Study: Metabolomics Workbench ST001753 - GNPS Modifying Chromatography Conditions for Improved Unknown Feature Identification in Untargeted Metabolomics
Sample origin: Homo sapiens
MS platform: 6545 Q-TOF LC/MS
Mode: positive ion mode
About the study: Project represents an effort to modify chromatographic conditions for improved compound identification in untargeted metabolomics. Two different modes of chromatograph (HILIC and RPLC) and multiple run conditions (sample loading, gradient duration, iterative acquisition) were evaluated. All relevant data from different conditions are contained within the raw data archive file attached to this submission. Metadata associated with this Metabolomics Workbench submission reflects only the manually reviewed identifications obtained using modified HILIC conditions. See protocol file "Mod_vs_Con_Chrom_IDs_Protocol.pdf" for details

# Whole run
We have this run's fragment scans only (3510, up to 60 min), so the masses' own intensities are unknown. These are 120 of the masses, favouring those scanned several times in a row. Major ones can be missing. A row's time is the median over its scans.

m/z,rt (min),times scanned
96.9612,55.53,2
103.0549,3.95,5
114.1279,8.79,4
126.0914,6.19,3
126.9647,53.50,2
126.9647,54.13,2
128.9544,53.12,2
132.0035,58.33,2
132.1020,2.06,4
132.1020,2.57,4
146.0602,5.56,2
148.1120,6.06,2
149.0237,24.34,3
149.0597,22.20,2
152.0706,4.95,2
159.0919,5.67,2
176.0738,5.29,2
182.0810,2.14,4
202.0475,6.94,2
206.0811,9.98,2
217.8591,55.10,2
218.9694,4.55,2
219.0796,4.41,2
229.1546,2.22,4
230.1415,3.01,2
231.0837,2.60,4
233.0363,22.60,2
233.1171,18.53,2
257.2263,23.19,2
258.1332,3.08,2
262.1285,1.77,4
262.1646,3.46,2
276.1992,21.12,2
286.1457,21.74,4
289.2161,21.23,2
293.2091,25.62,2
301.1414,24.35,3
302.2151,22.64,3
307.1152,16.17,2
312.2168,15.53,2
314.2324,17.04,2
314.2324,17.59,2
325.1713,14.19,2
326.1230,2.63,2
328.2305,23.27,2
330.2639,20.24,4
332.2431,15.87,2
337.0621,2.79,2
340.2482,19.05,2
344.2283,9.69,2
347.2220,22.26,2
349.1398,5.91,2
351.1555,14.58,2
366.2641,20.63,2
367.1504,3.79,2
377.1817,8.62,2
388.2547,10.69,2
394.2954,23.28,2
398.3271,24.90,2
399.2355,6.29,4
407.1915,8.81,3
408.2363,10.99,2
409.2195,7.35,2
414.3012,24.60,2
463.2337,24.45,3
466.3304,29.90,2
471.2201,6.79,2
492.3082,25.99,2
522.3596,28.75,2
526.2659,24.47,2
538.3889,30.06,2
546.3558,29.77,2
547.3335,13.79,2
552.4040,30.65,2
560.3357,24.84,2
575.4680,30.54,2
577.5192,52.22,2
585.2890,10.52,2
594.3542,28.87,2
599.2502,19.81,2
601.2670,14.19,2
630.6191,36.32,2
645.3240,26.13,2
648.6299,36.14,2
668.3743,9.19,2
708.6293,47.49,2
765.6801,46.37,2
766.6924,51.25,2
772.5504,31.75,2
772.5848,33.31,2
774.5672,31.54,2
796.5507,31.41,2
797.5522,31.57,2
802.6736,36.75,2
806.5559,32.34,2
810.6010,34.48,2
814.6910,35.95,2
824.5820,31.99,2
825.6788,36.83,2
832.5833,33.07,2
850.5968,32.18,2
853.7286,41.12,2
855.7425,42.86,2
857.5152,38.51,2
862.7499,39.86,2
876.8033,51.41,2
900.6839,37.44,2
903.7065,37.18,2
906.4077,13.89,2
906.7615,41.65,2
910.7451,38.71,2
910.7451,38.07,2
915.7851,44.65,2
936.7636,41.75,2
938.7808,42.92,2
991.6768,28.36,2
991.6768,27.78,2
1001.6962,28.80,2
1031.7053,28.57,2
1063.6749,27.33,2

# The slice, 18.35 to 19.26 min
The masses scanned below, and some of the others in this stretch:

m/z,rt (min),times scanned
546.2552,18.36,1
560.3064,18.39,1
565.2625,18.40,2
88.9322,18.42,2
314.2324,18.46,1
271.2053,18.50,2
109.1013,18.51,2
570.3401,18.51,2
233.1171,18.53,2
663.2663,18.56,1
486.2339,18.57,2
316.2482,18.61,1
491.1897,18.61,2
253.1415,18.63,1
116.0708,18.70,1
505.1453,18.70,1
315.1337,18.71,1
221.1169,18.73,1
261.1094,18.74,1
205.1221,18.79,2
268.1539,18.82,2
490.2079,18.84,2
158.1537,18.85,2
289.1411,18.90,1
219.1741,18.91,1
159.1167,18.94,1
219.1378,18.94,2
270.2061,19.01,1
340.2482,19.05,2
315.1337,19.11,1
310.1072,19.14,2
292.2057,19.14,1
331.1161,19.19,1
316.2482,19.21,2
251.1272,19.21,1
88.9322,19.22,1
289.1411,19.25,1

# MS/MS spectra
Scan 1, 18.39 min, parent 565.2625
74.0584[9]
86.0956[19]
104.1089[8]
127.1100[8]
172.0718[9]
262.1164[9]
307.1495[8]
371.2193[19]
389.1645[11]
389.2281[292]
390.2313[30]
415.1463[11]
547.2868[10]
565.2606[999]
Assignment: Ion formula probably C27H42NaO11+. A better scan would help confirm this.
Peak formulas, by exact mass:
m/z 389.2281 C21H34NaO5+
m/z 565.2606 C27H42NaO11+ (precursor)

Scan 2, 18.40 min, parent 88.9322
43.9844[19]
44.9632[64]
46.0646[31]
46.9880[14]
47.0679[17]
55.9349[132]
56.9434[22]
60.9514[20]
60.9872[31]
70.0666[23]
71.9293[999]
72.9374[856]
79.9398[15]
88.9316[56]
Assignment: Likely inorganic or metal-containing ion.

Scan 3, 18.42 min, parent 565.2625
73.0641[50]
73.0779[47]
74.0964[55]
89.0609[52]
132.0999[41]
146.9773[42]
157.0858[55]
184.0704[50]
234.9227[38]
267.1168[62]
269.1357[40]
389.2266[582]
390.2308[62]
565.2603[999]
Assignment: Ion formula probably C27H42NaO11+.
Peak formulas, by exact mass:
m/z 73.0641 C4H9O+
m/z 157.0858 C8H13O3+
m/z 267.1168 C21H15+
m/z 269.1357 C12H22NaO5+
m/z 389.2266 C21H34NaO5+
m/z 565.2603 C27H42NaO11+ (precursor)

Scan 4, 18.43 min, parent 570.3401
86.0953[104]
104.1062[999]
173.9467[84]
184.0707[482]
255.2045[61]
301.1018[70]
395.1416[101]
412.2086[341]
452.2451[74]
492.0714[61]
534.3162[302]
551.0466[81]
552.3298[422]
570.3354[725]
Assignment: Tentatively the lipid LPC 18:1;O3 (C26H52NO10P, [M+H]+). A better scan would help confirm this.
Peak formulas, by exact mass:
m/z 86.0953 C5H12N+
m/z 104.1062 C5H14NO+
m/z 412.2086 C17H35NO8P+
m/z 534.3162 C26H49NO8P+ (loss of 2 H2O)
m/z 552.3298 C26H51NO9P+ (loss of H2O)
m/z 570.3354 C26H53NO10P+ (precursor)

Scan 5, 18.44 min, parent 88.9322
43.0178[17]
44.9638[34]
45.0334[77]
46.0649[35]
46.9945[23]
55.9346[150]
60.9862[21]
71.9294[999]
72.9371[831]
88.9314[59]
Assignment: Likely inorganic or metal-containing ion.

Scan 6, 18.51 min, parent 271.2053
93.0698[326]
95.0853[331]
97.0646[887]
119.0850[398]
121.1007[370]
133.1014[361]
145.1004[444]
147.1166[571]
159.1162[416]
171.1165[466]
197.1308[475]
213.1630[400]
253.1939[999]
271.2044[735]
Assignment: The ion is C19H27O+.
Possible structures (probability):
CC12CCC3C(C=CC4=CCCCC43C)C1CCC2=O as [M+H]+ 0.25
Dehydroepiandrosterone, CC12CCC3C(CC=C4CC(O)CCC43C)C1CCC2=O as [M+H-H2O]+ 0.10
CC12CCC3C(C(O)C=C4CCCCC43C)C1CCC2=O as [M+H-H2O]+ 0.04
other 0.61
Peak formulas, by exact mass:
m/z 93.0698 C7H9+
m/z 95.0853 C7H11+
m/z 97.0646 C6H9O+
m/z 119.0850 C9H11+
m/z 121.1007 C9H13+
m/z 133.1014 C10H13+
m/z 145.1004 C11H13+
m/z 147.1166 C11H15+
m/z 159.1162 C12H15+
m/z 171.1165 C13H15+
m/z 197.1308 C15H17+ (loss of C4H10O)
m/z 213.1630 C16H21+ (loss of C3H6O)
m/z 253.1939 C19H25+ (loss of H2O)
m/z 271.2044 C19H27O+ (precursor)

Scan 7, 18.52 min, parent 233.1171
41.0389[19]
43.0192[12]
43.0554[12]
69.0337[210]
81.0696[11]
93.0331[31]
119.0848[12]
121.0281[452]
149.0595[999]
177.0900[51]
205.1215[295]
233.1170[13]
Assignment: The ion is C14H17O3+. Likely class: Organooxygen compounds.
Peak formulas, by exact mass:
m/z 69.0337 C4H5O+
m/z 121.0281 C7H5O2+
m/z 149.0595 C9H9O2+ (loss of C5H8O)
m/z 177.0900 C11H13O2+ (loss of C3H4O)
m/z 205.1215 C13H17O2+ (loss of CO)
m/z 233.1170 C14H17O3+ (precursor)

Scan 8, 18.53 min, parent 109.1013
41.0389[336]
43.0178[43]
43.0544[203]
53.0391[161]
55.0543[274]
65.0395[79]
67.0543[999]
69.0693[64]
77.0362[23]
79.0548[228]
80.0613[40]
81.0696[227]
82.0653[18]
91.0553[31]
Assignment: The ion is C8H13+.
Peak formulas, by exact mass:
m/z 41.0389 C3H5+ (loss of C5H8)
m/z 43.0544 C3H7+ (loss of C5H6)
m/z 53.0391 C4H5+ (loss of C4H8)
m/z 55.0543 C4H7+ (loss of C4H6)
m/z 67.0543 C5H7+ (loss of C3H6)
m/z 69.0693 C5H9+ (loss of C3H4)
m/z 79.0548 C6H7+ (loss of C2H6)
m/z 81.0696 C6H9+ (loss of C2H4)

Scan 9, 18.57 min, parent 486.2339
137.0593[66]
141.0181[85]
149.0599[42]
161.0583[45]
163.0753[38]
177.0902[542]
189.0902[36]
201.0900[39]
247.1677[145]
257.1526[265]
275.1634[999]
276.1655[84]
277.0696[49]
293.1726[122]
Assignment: Ion C23H36NO10+, likely [M+NH4]+ of C23H32O10; structure open.
Peak formulas, by exact mass:
m/z 137.0593 C8H9O2+
m/z 141.0181 C6H5O4+
m/z 149.0599 C9H9O2+
m/z 177.0902 C11H13O2+
m/z 247.1677 C16H23O2+
m/z 257.1526 C17H21O2+
m/z 275.1634 C17H23O3+
m/z 293.1726 C17H25O4+

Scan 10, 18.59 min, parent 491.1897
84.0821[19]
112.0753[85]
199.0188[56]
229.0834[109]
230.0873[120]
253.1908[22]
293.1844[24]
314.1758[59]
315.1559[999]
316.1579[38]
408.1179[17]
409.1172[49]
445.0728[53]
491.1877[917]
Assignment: Appears at about the same time as scan 9, and together they fit one molecule, C23H32O10, as [M+NH4]+ there and [M+Na]+ here. That would make the ion C23H32NaO10+.
Peak formulas, by exact mass:
m/z 229.0834 C12H14NaO3+
m/z 315.1559 C17H24NaO4+
m/z 491.1877 C23H32NaO10+ (precursor)

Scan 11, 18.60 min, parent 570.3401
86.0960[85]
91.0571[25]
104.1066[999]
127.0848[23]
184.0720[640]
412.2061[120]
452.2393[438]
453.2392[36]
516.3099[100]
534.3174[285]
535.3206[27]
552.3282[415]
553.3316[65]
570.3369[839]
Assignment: Tentatively the lipid LPC 18:1;O3 (C26H52NO10P, [M+H]+).
Peak formulas, by exact mass:
m/z 86.0960 C5H12N+
m/z 104.1066 C5H14NO+
m/z 184.0720 C5H15NO4P+
m/z 412.2061 C17H35NO8P+
m/z 452.2393 C20H39NO8P+
m/z 516.3099 C26H47NO7P+ (loss of 3 H2O)
m/z 534.3174 C26H49NO8P+ (loss of 2 H2O)
m/z 552.3282 C26H51NO9P+ (loss of H2O)
m/z 570.3369 C26H53NO10P+ (precursor)

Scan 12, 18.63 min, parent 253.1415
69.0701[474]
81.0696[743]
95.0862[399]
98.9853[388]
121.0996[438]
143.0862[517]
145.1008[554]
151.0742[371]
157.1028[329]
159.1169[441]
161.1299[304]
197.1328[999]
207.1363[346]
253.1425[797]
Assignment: Neutral losses: CH2O2 to 207.1363, C5H8O4 to 121.0996. By mass alone: 159.1169 C12H15+, 145.1008 C11H13+, 95.0862 C7H11+, 81.0696 C6H9+, 69.0701 C5H9+.

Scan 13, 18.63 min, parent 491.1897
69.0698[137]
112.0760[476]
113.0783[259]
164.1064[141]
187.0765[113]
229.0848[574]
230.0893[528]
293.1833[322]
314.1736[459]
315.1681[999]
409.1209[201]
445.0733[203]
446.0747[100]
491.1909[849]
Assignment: Comes out with scan 9, and together they fit one molecule, C23H32O10, as [M+NH4]+ there and [M+Na]+ here. The ion is then C23H32NaO10+.

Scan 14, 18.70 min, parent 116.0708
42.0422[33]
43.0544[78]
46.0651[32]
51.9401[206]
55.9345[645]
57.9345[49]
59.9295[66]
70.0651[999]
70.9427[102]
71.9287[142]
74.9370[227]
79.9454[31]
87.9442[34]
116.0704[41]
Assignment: [M+H]+ of C5H9NO2, probably Proline, O=C(O)C1CCCN1. Much of the strong signal is not assigned to this ion.

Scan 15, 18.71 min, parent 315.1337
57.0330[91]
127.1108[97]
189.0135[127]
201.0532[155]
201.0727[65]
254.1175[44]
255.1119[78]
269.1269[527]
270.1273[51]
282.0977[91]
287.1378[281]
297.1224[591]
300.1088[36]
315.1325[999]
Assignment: Ion C17H19N2O4+, likely [M+H]+ of C17H18N2O4; structure open.
Possible structures for C17H18N2O4 [M+H]+ (probability):
C=CC1=C(C)C(=O)NC1=Cc1[nH]c(C=O)c(CCC(=O)O)c1C 0.21
C=CC1=C(C)C(=Cc2[nH]c(C=O)c(CCC(=O)O)c2C)NC1=O 0.04
other 0.75
Peak formulas, by exact mass:
m/z 57.0330 C3H5O+
m/z 201.0532 C12H9O3+
m/z 254.1175 C16H16NO2+ (loss of CH3NO2)
m/z 255.1119 C15H15N2O2+ (loss of C2H4O2)
m/z 269.1269 C16H17N2O2+ (loss of CH2O2)
m/z 282.0977 C16H14N2O3+•
m/z 287.1378 C16H19N2O3+ (loss of CO)
m/z 297.1224 C17H17N2O3+ (loss of H2O)
m/z 315.1325 C17H19N2O4+ (precursor)

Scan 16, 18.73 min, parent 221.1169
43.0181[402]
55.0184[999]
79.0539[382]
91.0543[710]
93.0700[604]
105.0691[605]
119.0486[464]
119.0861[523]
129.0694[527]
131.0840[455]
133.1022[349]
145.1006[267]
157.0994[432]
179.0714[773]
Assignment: Ion C13H17O3+, likely [M+H]+ of C13H16O3; structure open.
Peak formulas, by exact mass:
m/z 43.0181 C2H3O+
m/z 55.0184 C3H3O+
m/z 79.0539 C6H7+
m/z 91.0543 C7H7+
m/z 93.0700 C7H9+
m/z 105.0691 C8H9+
m/z 119.0486 C8H7O+
m/z 119.0861 C9H11+
m/z 129.0694 C10H9+ (loss of C3H8O3)
m/z 145.1006 C11H13+ (loss of C2H4O3)

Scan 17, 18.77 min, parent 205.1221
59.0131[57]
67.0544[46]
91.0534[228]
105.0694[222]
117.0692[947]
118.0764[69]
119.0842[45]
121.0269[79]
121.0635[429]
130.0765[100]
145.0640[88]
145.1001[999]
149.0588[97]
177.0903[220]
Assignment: The ion is C13H17O2+.
Peak formulas, by exact mass:
m/z 59.0131 C2H3O2+
m/z 67.0544 C5H7+
m/z 91.0534 C7H7+
m/z 105.0694 C8H9+
m/z 117.0692 C9H9+ (loss of C4H8O2)
m/z 121.0635 C8H9O+ (loss of C5H8O)
m/z 130.0765 C10H10+•
m/z 145.0640 C10H9O+ (loss of C3H8O)
m/z 145.1001 C11H13+ (loss of C2H4O2)
m/z 149.0588 C9H9O2+ (loss of C4H8)
m/z 177.0903 C11H13O2+ (loss of C2H4)

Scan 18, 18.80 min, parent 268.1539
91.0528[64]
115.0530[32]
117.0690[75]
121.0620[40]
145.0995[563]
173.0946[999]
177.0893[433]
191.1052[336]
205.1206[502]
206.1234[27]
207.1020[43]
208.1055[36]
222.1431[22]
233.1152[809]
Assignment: Neutral losses: H2O + NH3 to 233.1152, C3H9NO2 to 177.0893. By mass alone: 117.0690 C9H9+.

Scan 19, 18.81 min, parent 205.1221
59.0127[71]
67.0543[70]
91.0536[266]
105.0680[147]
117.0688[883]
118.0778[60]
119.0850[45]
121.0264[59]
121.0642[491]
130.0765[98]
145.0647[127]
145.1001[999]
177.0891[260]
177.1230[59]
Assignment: The ion is C13H17O2+.
Peak formulas, by exact mass:
m/z 59.0127 C2H3O2+
m/z 67.0543 C5H7+
m/z 91.0536 C7H7+
m/z 117.0688 C9H9+ (loss of C4H8O2)
m/z 119.0850 C9H11+ (loss of C4H6O2)
m/z 121.0642 C8H9O+ (loss of C5H8O)
m/z 145.0647 C10H9O+ (loss of C3H8O)
m/z 145.1001 C11H13+ (loss of C2H4O2)

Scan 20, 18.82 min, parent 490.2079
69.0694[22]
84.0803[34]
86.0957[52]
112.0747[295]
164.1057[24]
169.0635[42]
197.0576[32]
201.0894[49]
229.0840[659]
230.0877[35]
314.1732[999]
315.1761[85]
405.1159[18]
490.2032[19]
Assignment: Ion C25H32NO9+, likely [M+H]+ of C25H31NO9; structure open.
Possible structures for C25H31NO9 [M+H]+ (probability):
COc1cc(C=CC=CC=CC(=O)N2CCCCC2)ccc1OC1OC(C(=O)O)C(O)C(O)C1O (in silico) 0.15
other 0.85
Peak formulas, by exact mass:
m/z 86.0957 C5H12N+
m/z 112.0747 C6H10NO+
m/z 169.0635 C12H9O+
m/z 201.0894 C13H13O2+
m/z 229.0840 C14H13O3+
m/z 314.1732 C19H24NO3+
m/z 490.2032 C25H32NO9+ (precursor)

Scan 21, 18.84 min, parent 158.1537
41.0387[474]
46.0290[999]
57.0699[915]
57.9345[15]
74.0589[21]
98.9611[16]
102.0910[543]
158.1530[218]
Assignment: Ion C9H20NO+, likely [M+H]+ of C9H19NO; structure open.
Peak formulas, by exact mass:
m/z 41.0387 C3H5+
m/z 46.0290 CH4NO+
m/z 57.0699 C4H9+
m/z 102.0910 C5H12NO+ (loss of C4H8)
m/z 158.1530 C9H20NO+ (precursor)

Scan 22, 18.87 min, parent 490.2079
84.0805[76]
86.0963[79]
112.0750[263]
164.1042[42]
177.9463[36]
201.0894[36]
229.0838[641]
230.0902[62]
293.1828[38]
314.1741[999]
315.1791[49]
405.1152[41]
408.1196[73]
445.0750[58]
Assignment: Ion C25H32NO9+, likely [M+H]+ of C25H31NO9; structure open.
Possible structures for C25H31NO9 [M+H]+ (probability):
COc1cc(C=CC=CC=CC(=O)N2CCCCC2)ccc1OC1OC(C(=O)O)C(O)C(O)C1O (in silico) 0.15
other 0.85
Peak formulas, by exact mass:
m/z 84.0805 C5H10N+
m/z 86.0963 C5H12N+
m/z 112.0750 C6H10NO+
m/z 314.1741 C19H24NO3+
m/z 405.1152 C20H21O9+ (loss of C5H11N)

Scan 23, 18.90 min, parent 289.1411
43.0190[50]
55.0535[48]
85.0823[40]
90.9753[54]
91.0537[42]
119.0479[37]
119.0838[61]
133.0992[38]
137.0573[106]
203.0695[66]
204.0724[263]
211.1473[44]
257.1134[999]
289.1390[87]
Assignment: Ion formula probably C15H22NaO4+.
Peak formulas, by exact mass:
m/z 55.0535 C4H7+
m/z 91.0537 C7H7+
m/z 137.0573 C6H10NaO2+
m/z 257.1134 C14H18NaO3+ (loss of CH4O)
m/z 289.1390 C15H22NaO4+ (precursor)

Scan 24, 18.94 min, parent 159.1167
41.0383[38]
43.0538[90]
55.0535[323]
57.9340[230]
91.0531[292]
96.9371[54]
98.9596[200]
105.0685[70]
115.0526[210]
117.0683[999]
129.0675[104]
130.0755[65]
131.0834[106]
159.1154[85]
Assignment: The ion is C12H15+. May be an in-source fragment. Much of the strong signal is not assigned to this ion.

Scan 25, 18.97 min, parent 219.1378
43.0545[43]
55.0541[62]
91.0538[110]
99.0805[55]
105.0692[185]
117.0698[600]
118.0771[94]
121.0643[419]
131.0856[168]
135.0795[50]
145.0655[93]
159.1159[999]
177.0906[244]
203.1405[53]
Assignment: The ion is C14H19O2+.
Peak formulas, by exact mass:
m/z 43.0545 C3H7+
m/z 55.0541 C4H7+
m/z 91.0538 C7H7+
m/z 99.0805 C6H11O+
m/z 105.0692 C8H9+
m/z 117.0698 C9H9+
m/z 121.0643 C8H9O+ (loss of C6H10O)
m/z 131.0856 C10H11+ (loss of C4H8O2)
m/z 135.0795 C9H11O+ (loss of C5H8O)
m/z 145.0655 C10H9O+ (loss of C4H10O)
m/z 159.1159 C12H15+ (loss of C2H4O2)
m/z 177.0906 C11H13O2+ (loss of C3H6)

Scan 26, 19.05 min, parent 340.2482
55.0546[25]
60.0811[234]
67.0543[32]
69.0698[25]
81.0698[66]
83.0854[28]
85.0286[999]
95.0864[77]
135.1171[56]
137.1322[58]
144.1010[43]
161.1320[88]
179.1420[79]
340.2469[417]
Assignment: Likely the lipid CAR 12:2 (C19H33NO4, [M+H]+).
Peak formulas, by exact mass:
m/z 60.0811 C3H10N+
m/z 81.0698 C6H9+
m/z 85.0286 C4H5O2+
m/z 95.0864 C7H11+
m/z 135.1171 C10H15+
m/z 137.1322 C10H17+
m/z 144.1010 C7H14NO2+
m/z 161.1320 C12H17+
m/z 179.1420 C12H19O+
m/z 340.2469 C19H34NO4+ (precursor)

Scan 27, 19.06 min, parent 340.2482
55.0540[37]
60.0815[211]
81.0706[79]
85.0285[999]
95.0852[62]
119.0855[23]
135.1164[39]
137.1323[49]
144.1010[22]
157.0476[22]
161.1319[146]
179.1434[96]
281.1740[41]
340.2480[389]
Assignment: Fragments are those of a acylcarnitine. Mass fits CAR 12:2, C19H33NO4, as [M+H]+.
Peak formulas, by exact mass:
m/z 60.0815 C3H10N+
m/z 81.0706 C6H9+
m/z 85.0285 C4H5O2+
m/z 95.0852 C7H11+
m/z 137.1323 C10H17+
m/z 161.1319 C12H17+
m/z 179.1434 C12H19O+
m/z 281.1740 C16H25O4+ (loss of C3H9N)
m/z 340.2480 C19H34NO4+ (precursor)

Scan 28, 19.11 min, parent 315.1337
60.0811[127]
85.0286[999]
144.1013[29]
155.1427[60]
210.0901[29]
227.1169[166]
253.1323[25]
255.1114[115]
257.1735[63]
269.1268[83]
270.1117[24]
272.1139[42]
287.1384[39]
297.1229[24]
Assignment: The ion is C17H19N2O4+.
Peak formulas, by exact mass:
m/z 60.0811 C3H10N+
m/z 85.0286 C4H5O2+
m/z 227.1169 C14H15N2O+ (loss of C3H4O3)
m/z 255.1114 C15H15N2O2+ (loss of C2H4O2)
m/z 269.1268 C16H17N2O2+ (loss of CH2O2)

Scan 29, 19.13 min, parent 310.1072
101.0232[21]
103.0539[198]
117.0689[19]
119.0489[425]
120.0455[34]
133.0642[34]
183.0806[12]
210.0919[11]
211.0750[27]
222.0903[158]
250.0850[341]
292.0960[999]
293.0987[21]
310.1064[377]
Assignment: [M+H]+ of C18H15NO4; a weak lead is O=C(O)CCc1nc(-c2ccc(O)cc2)c(-c2ccccc2)o1 or something close to it. Likely class: Azoles.
Possible structures for C18H15NO4 [M+H]+ (probability):
O=C(O)CCc1nc(-c2ccc(O)cc2)c(-c2ccccc2)o1 0.33
O=C(O)CCc1nc(-c2ccccc2)c(-c2ccc(O)cc2)o1 0.11
other 0.56
Peak formulas, by exact mass:
m/z 103.0539 C8H7+
m/z 119.0489 C8H7O+
m/z 222.0903 C15H12NO+ (loss of C3H4O3)
m/z 250.0850 C16H12NO2+ (loss of C2H4O2)
m/z 292.0960 C18H14NO3+ (loss of H2O)
m/z 310.1064 C18H16NO4+ (precursor)

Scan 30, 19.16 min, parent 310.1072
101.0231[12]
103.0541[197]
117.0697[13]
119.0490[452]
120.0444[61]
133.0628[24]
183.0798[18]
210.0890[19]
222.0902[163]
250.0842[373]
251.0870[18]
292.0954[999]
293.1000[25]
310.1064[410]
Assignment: [M+H]+ of C18H15NO4; a weak lead is O=C(O)CCc1nc(-c2ccc(O)cc2)c(-c2ccccc2)o1 or something close to it.
Possible structures for C18H15NO4 [M+H]+ (probability):
O=C(O)CCc1nc(-c2ccc(O)cc2)c(-c2ccccc2)o1 0.33
O=C(O)CCc1nc(-c2ccccc2)c(-c2ccc(O)cc2)o1 0.11
other 0.56
Peak formulas, by exact mass:
m/z 103.0541 C8H7+
m/z 119.0490 C8H7O+
m/z 120.0444 C7H6NO+
m/z 222.0902 C15H12NO+ (loss of C3H4O3)
m/z 250.0842 C16H12NO2+ (loss of C2H4O2)
m/z 292.0954 C18H14NO3+ (loss of H2O)
m/z 310.1064 C18H16NO4+ (precursor)

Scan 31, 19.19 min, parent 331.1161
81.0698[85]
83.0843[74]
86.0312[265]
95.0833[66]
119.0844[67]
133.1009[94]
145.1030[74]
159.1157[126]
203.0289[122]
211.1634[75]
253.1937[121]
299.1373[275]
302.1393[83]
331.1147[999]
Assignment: By mass alone: 133.1009 C10H13+, 83.0843 C6H11+, 81.0698 C6H9+.

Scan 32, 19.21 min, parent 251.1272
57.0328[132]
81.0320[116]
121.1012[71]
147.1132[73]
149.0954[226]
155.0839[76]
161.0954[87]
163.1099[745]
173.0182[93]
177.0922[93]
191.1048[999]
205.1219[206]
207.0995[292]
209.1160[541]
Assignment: Ion formula probably C12H20NaO4+. This spectrum alone may not be enough to confirm it.
Peak formulas, by exact mass:
m/z 57.0328 C3H5O+
m/z 81.0320 C3H6NaO+
m/z 121.1012 C9H13+
m/z 149.0954 C10H13O+
m/z 161.0954 C11H13O+
m/z 163.1099 C9H16NaO+ (loss of C3H4O3)
m/z 191.1048 C10H16NaO2+ (loss of C2H4O2)
m/z 207.0995 C10H16NaO3+ (loss of C2H4O)
m/z 209.1160 C12H17O3+

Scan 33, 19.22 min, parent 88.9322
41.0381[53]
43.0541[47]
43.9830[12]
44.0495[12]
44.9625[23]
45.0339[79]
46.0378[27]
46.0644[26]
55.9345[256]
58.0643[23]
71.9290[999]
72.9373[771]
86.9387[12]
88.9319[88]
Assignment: Likely inorganic or metal-containing ion.

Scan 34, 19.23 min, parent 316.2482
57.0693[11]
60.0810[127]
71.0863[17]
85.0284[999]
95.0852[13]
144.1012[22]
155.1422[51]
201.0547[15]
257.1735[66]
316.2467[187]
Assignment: [M+H]+ of CAR 10:0, C17H33NO4; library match, given at the level the spectrum supports. Branching and the place of the chain on the backbone are not determined.
Peak formulas, by exact mass:
m/z 57.0693 C4H9+
m/z 60.0810 C3H10N+
m/z 71.0863 C5H11+
m/z 85.0284 C4H5O2+
m/z 95.0852 C7H11+
m/z 144.1012 C7H14NO2+
m/z 155.1422 C10H19O+
m/z 257.1735 C14H25O4+ (loss of C3H9N)
m/z 316.2467 C17H34NO4+ (precursor)

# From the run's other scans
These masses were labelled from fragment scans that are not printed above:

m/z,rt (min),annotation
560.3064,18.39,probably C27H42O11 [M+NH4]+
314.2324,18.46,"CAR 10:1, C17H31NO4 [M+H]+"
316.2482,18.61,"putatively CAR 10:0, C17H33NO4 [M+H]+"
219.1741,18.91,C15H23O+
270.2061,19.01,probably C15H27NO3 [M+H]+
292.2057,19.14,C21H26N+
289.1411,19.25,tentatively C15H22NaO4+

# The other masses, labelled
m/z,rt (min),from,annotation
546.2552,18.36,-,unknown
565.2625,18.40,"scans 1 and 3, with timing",probably [M+Na]+ of the molecule that gives 560.3064 (C27H42O11)
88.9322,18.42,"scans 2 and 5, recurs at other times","probably an inorganic or metal-containing ion (perhaps background, or a peak's tail)"
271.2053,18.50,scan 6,C19H27O+
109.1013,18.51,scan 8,C8H13+
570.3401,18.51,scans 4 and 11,"tentatively LPC 18:1;O3, C26H52NO10P [M+H]+"
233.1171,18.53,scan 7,C14H17O3+
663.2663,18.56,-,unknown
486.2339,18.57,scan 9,probably C23H32O10 [M+NH4]+
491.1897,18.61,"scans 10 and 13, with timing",probably [M+Na]+ of the molecule that gives 486.2339 (C23H32O10)
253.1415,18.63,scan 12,unknown
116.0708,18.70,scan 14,"likely Proline, C5H9NO2 [M+H]+ (the spectrum may be mixed)"
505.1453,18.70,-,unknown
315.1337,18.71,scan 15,probably C17H18N2O4 [M+H]+
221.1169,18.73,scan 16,probably C13H16O3 [M+H]+
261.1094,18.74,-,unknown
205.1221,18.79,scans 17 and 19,C13H17O2+
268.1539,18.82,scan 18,unknown
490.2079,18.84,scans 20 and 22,probably C25H31NO9 [M+H]+
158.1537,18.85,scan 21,probably C9H19NO [M+H]+
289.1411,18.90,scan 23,tentatively C15H22NaO4+
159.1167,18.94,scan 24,probably C12H15+ (the spectrum may be mixed)
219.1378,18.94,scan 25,C14H19O2+
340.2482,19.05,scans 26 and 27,"likely CAR 12:2, C19H33NO4 [M+H]+"
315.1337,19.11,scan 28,C17H19N2O4+
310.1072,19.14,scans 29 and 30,"tentatively O=C(O)CCc1nc(-c2ccc(O)cc2)c(-c2ccccc2)o1 or an isomer, C18H15NO4 [M+H]+"
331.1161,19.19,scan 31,unknown
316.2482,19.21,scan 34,"putatively CAR 10:0, C17H33NO4 [M+H]+"
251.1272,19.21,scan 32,tentatively C12H20NaO4+
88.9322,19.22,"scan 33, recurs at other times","probably an inorganic or metal-containing ion (perhaps background, or a peak's tail)"

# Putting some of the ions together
- At 18.39 min, 2 masses probably come from one molecule, C27H42O11: 560.3064 [M+NH4]+ and 565.2625 [M+Na]+.
- At 18.57 min, 2 masses probably come from one molecule, C23H32O10: 486.2339 [M+NH4]+ and 491.1897 [M+Na]+.